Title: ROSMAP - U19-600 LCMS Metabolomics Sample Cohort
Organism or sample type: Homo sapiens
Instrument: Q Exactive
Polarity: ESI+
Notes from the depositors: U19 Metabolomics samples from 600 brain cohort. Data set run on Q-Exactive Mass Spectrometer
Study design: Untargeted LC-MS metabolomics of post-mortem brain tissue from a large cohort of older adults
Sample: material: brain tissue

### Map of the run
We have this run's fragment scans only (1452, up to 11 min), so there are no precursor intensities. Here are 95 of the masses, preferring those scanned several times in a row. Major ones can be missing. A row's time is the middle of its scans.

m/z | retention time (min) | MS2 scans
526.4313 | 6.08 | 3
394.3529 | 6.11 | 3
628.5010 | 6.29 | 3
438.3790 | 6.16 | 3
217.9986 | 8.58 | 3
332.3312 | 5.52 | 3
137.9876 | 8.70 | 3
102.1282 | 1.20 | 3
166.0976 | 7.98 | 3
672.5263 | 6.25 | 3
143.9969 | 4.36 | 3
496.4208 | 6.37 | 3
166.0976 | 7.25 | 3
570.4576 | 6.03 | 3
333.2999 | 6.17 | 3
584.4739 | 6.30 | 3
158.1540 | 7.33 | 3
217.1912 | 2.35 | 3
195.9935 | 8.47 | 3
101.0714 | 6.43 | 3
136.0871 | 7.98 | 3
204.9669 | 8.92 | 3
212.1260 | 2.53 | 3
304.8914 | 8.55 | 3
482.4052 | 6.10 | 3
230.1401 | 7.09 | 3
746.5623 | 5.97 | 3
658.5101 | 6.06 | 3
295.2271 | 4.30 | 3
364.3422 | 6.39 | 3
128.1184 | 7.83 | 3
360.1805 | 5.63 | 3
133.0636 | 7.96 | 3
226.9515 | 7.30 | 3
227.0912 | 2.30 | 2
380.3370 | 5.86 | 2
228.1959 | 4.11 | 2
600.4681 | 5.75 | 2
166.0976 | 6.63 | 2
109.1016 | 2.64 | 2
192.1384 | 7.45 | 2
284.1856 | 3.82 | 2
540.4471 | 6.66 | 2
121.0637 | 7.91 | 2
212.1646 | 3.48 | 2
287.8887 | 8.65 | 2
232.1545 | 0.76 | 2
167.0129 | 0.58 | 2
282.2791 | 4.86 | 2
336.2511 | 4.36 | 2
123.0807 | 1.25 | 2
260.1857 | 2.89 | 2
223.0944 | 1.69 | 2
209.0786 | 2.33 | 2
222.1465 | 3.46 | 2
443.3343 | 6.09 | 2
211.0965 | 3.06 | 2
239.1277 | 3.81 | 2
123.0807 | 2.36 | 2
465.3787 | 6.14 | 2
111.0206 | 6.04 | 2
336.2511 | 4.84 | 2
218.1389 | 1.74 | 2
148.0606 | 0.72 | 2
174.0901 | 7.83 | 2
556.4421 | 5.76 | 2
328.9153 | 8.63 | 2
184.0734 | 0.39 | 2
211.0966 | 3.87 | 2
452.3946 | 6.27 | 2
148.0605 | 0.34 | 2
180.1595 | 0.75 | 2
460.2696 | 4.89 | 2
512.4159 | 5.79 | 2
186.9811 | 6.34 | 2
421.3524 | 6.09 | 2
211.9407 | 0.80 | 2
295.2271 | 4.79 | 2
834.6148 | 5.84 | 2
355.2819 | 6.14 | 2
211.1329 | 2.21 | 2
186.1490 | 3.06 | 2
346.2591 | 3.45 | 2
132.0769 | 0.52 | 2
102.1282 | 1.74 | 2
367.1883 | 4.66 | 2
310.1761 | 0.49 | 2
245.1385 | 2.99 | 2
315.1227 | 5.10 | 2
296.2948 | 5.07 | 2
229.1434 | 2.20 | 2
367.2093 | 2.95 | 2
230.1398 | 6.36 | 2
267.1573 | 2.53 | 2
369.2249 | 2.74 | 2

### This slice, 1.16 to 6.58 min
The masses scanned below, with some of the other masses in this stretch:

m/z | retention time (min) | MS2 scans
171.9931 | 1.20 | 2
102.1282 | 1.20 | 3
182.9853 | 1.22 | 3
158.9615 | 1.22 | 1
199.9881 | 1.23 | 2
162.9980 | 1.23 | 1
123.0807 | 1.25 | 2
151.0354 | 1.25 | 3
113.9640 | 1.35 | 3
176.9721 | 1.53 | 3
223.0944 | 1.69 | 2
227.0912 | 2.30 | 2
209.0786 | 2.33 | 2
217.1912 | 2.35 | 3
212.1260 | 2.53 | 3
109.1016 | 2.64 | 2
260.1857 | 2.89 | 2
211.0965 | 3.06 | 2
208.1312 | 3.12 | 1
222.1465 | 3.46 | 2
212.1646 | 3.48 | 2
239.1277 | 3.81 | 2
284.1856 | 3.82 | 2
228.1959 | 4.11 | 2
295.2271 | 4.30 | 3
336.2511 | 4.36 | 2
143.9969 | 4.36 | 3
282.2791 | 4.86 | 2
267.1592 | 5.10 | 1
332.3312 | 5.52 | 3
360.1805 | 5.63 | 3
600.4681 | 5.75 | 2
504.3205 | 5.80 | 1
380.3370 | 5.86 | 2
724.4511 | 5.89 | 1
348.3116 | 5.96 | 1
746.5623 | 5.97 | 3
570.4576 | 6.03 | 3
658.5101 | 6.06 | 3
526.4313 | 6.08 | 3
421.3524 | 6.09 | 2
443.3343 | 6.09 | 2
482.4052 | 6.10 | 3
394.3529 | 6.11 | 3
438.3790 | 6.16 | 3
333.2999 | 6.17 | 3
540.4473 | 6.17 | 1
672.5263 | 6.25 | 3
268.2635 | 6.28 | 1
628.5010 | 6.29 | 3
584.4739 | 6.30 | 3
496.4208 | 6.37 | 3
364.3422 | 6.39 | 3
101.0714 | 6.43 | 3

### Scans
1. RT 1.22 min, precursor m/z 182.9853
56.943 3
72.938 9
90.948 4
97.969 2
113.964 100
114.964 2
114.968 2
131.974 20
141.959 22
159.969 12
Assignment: Reads as inorganic or metal-containing ion.

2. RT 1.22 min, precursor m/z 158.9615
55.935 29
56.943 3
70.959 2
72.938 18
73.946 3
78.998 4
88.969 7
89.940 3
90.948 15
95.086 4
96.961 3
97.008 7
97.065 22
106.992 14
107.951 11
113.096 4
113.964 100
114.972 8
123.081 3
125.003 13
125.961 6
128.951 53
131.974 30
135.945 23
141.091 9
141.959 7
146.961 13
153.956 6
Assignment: Reads as salt cluster ion.

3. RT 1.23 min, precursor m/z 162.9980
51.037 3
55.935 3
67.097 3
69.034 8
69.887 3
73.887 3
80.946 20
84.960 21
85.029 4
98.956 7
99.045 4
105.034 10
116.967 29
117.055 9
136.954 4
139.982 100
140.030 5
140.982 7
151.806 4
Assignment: Reads as inorganic or metal-containing ion.

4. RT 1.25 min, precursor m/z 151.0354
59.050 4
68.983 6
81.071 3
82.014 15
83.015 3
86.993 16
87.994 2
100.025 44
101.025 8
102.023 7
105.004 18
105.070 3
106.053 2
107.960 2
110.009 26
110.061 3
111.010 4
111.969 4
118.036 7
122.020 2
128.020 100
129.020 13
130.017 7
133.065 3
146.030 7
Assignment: Likely magnesium adduct ion: MgC5H7N2O2+.

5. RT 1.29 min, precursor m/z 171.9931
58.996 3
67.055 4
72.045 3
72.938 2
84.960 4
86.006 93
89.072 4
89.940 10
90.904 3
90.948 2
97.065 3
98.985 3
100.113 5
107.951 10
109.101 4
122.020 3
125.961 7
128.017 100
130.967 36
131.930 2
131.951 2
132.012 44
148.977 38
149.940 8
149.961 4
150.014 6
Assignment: Likely iron adduct ion: FeC4H8N2O2+.

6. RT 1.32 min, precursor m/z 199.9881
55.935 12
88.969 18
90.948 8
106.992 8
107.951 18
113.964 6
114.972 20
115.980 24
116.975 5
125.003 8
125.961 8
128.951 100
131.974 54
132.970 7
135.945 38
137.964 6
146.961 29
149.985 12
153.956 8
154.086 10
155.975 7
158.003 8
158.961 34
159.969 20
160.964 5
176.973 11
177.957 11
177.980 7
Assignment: Reads as inorganic or metal-containing ion.

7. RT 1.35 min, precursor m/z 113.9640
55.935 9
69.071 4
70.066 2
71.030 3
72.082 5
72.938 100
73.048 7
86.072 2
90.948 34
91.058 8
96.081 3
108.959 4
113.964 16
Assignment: Likely iron adduct ion: FeC2H4NO+.

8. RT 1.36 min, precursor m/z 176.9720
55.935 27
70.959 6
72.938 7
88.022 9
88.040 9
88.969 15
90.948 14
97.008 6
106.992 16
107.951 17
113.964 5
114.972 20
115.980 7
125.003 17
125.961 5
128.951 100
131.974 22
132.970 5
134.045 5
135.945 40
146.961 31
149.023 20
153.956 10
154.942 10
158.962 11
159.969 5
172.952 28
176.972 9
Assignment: Reads as inorganic or metal-containing ion.

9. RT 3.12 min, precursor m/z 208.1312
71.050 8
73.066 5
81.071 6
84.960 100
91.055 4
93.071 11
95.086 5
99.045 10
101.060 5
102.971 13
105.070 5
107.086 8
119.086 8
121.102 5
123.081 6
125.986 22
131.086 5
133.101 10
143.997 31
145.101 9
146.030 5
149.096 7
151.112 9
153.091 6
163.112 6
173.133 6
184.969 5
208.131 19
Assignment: Tentative composition C10H19NNaO2+. Another ion of the same compound would help confirm this. Some main peaks are unassigned, so the spectrum may be mixed.

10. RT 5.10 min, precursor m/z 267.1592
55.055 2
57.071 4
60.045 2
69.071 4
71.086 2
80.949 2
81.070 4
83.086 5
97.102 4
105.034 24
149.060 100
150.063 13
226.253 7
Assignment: [M+H]+ of C15H22O4; best candidate, uncertain: 2-(2-butoxyethoxy)ethyl benzoate, CCCCOCCOCCOC(=O)c1ccccc1. Likely class: Benzene and substituted derivatives.
Chance of each structure for C15H22O4 [M+H]+: 2-(2-butoxyethoxy)ethyl benzoate, CCCCOCCOCCOC(=O)c1ccccc1 (0.66) | not listed (0.34)

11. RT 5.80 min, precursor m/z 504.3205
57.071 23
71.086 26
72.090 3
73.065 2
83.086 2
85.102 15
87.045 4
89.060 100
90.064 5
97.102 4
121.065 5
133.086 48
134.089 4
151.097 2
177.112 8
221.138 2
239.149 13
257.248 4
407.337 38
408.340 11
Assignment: [M+NH4]+ of C22H46O9S; probably C12-alkyl-5-ethoxy-sulfate, CCCCCCCCCCCCOCCOCCOCCOCCOCCOS(=O)(=O)O or a near isomer.

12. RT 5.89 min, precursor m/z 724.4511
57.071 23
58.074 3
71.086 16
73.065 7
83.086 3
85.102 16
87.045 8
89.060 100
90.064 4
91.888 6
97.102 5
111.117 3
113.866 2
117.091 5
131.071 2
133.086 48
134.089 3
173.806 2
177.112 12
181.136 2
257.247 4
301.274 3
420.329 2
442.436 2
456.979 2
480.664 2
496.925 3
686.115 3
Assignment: Tentatively CCCCCCCCCCCCOCCOCCOCCOCCOCCOCCOCCOCCOCCOCCOS(=O)(=O)O or a related isomer (C32H66O14S, [M+NH4]+). Likely class: Organic sulfuric acids and derivatives.

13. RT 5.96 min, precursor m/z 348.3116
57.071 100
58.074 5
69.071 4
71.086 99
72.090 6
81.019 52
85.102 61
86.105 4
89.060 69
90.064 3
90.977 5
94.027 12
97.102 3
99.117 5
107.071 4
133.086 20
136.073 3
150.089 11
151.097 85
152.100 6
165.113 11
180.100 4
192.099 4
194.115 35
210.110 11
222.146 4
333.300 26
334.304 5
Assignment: Ion C19H42NO4+, likely [M+NH4]+ of C19H38O4; structure open. Likely class: Organooxygen compounds.

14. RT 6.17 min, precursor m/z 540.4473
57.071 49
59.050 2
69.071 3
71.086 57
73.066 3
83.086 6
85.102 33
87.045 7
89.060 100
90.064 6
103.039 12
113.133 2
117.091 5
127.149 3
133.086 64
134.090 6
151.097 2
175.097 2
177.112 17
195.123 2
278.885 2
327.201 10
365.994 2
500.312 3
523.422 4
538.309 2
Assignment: Ion C28H62NO8+, likely [M+NH4]+ of C28H58O8; structure open.
Chance of each structure for C28H58O8 [M+NH4]+: CCCCCCCCCCCCCCOCCOCCOCCOCCOCCOCCOCCO (0.48) | not listed (0.52)

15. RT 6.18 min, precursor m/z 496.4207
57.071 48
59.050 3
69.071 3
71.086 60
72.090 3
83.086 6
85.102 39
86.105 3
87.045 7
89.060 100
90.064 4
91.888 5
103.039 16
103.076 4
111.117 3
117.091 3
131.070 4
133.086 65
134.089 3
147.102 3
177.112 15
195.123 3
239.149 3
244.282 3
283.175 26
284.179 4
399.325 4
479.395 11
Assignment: Ion C26H58NO7+, likely [M+NH4]+ of C26H54O7; structure open. Likely class: Organooxygen compounds.
Chance of each structure for C26H54O7 [M+NH4]+: 3,6,9,12,15,18-Hexaoxadotriacontan-1-ol, CCCCCCCCCCCCCCOCCOCCOCCOCCOCCOCCO (0.48) | not listed (0.52)

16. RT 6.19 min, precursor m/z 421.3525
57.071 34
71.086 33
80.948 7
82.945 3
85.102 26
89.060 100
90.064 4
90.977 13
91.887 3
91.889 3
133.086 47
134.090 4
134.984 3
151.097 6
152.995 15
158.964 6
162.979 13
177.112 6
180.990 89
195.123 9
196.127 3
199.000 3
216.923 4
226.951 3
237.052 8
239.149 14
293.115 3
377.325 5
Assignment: Ion C23H49O6+, likely [M+H]+ of C23H48O6; structure open.
Chance of each structure for C23H48O6 [M+H]+: 2-[2-[2-[2-(2-tridecoxyethoxy)ethoxy]ethoxy]ethoxy]ethanol, CCCCCCCCCCCCCOCCOCCOCCOCCOCCO (0.48) | not listed (0.52)

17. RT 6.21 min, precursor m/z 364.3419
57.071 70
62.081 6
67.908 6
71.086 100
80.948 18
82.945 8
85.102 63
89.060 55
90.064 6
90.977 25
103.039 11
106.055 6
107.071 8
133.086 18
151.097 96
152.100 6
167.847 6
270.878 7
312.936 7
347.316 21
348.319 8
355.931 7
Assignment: Ion C20H46NO4+, likely [M+NH4]+ of C20H42O4; structure open. Likely class: Organooxygen compounds.
Chance of each structure for C20H42O4 [M+NH4]+: 2-[2-(2-tetradecoxyethoxy)ethoxy]ethanol, CCCCCCCCCCCCCCOCCOCCOCCO (0.44) | not listed (0.56)

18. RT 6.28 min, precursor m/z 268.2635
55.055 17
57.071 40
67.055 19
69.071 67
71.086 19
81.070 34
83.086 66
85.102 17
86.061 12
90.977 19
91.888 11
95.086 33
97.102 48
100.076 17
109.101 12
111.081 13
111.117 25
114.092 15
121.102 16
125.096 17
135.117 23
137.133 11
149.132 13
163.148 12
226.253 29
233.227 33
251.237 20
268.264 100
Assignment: Composition C17H34NO+; not identified further. Likely class: Fatty Acyls.

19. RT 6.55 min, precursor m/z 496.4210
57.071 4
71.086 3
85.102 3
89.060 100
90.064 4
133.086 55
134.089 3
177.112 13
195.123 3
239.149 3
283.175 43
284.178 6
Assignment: Ion C26H58NO7+, likely [M+NH4]+ of C26H54O7; structure open.

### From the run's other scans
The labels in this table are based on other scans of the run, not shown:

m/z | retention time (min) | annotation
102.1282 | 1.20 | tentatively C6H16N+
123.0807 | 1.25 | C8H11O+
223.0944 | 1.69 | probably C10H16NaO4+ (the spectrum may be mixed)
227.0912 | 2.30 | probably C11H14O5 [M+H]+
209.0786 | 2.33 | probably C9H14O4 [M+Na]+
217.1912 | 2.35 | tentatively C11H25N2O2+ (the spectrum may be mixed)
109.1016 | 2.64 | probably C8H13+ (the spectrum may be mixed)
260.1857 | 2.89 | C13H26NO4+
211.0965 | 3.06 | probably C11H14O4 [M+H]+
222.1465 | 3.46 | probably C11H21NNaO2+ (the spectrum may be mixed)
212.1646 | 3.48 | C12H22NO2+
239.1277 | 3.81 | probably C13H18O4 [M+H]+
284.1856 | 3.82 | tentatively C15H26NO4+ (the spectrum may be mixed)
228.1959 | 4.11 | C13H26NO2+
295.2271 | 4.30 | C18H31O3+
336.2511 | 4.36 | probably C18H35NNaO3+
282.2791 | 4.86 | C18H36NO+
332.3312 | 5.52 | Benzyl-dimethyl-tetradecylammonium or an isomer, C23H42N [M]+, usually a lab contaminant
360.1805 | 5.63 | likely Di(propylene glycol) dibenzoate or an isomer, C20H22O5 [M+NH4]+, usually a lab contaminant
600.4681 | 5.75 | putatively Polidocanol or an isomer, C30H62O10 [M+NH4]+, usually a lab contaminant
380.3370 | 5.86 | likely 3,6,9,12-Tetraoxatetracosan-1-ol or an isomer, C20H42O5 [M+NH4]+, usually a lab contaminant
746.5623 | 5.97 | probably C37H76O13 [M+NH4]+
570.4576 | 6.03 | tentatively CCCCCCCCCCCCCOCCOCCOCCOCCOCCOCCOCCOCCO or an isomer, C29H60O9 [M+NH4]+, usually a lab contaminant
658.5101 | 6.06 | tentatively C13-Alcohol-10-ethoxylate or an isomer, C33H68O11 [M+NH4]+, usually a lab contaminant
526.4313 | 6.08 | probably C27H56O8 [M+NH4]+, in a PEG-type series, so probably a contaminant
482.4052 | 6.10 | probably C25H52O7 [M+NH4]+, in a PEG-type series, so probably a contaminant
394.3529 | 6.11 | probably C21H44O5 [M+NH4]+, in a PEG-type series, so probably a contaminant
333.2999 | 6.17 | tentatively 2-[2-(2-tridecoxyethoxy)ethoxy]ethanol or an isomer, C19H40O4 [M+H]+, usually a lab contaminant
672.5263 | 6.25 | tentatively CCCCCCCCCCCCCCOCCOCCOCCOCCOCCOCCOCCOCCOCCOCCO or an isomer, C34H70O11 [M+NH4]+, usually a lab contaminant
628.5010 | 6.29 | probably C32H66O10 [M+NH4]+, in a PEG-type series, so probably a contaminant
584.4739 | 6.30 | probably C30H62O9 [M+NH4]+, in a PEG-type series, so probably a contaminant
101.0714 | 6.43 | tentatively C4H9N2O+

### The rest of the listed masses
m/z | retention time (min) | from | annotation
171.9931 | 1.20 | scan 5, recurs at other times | probably an iron adduct ion (perhaps background, or a peak's tail)
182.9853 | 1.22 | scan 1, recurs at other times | probably an inorganic or metal-containing ion (perhaps background, or a peak's tail)
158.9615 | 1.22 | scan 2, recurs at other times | probably a salt cluster ion (perhaps background, or a peak's tail)
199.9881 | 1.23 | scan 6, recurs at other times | probably an inorganic or metal-containing ion (perhaps background, or a peak's tail)
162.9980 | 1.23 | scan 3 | probably an inorganic or metal-containing ion
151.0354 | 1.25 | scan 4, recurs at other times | probably a magnesium adduct ion (perhaps background, or a peak's tail)
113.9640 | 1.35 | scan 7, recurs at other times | probably an iron adduct ion (perhaps background, or a peak's tail)
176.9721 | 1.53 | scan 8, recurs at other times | probably an inorganic or metal-containing ion (perhaps background, or a peak's tail)
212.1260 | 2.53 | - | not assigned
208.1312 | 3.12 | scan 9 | tentatively C10H19NNaO2+ (the spectrum may be mixed)
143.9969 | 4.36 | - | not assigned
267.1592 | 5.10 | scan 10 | tentatively 2-(2-butoxyethoxy)ethyl benzoate, C15H22O4 [M+H]+, usually a lab contaminant
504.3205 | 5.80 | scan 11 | likely C12-alkyl-5-ethoxy-sulfate or an isomer, C22H46O9S [M+NH4]+, usually a lab contaminant
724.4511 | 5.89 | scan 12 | tentatively CCCCCCCCCCCCOCCOCCOCCOCCOCCOCCOCCOCCOCCOCCOS(=O)(=O)O or an isomer, C32H66O14S [M+NH4]+, usually a lab contaminant
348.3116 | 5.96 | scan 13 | probably C19H38O4 [M+NH4]+
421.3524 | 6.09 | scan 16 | probably C23H48O6 [M+H]+
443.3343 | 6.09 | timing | probably [M+Na]+ of the molecule that gives 421.3524 (C23H48O6)
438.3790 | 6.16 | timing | probably [M+NH4]+ of the molecule that gives 421.3524 (C23H48O6)
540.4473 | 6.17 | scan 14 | probably C28H58O8 [M+NH4]+, in a PEG-type series, so probably a contaminant
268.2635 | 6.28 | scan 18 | C17H34NO+
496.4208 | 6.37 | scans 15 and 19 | probably C26H54O7 [M+NH4]+, in a PEG-type series, so probably a contaminant
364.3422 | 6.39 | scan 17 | probably C20H42O4 [M+NH4]+, in a PEG-type series, so probably a contaminant

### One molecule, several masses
- At 6.09 min, 3 masses probably come from one molecule, C23H48O6: 421.3524 [M+H]+, 443.3343 [M+Na]+ and 438.3790 [M+NH4]+.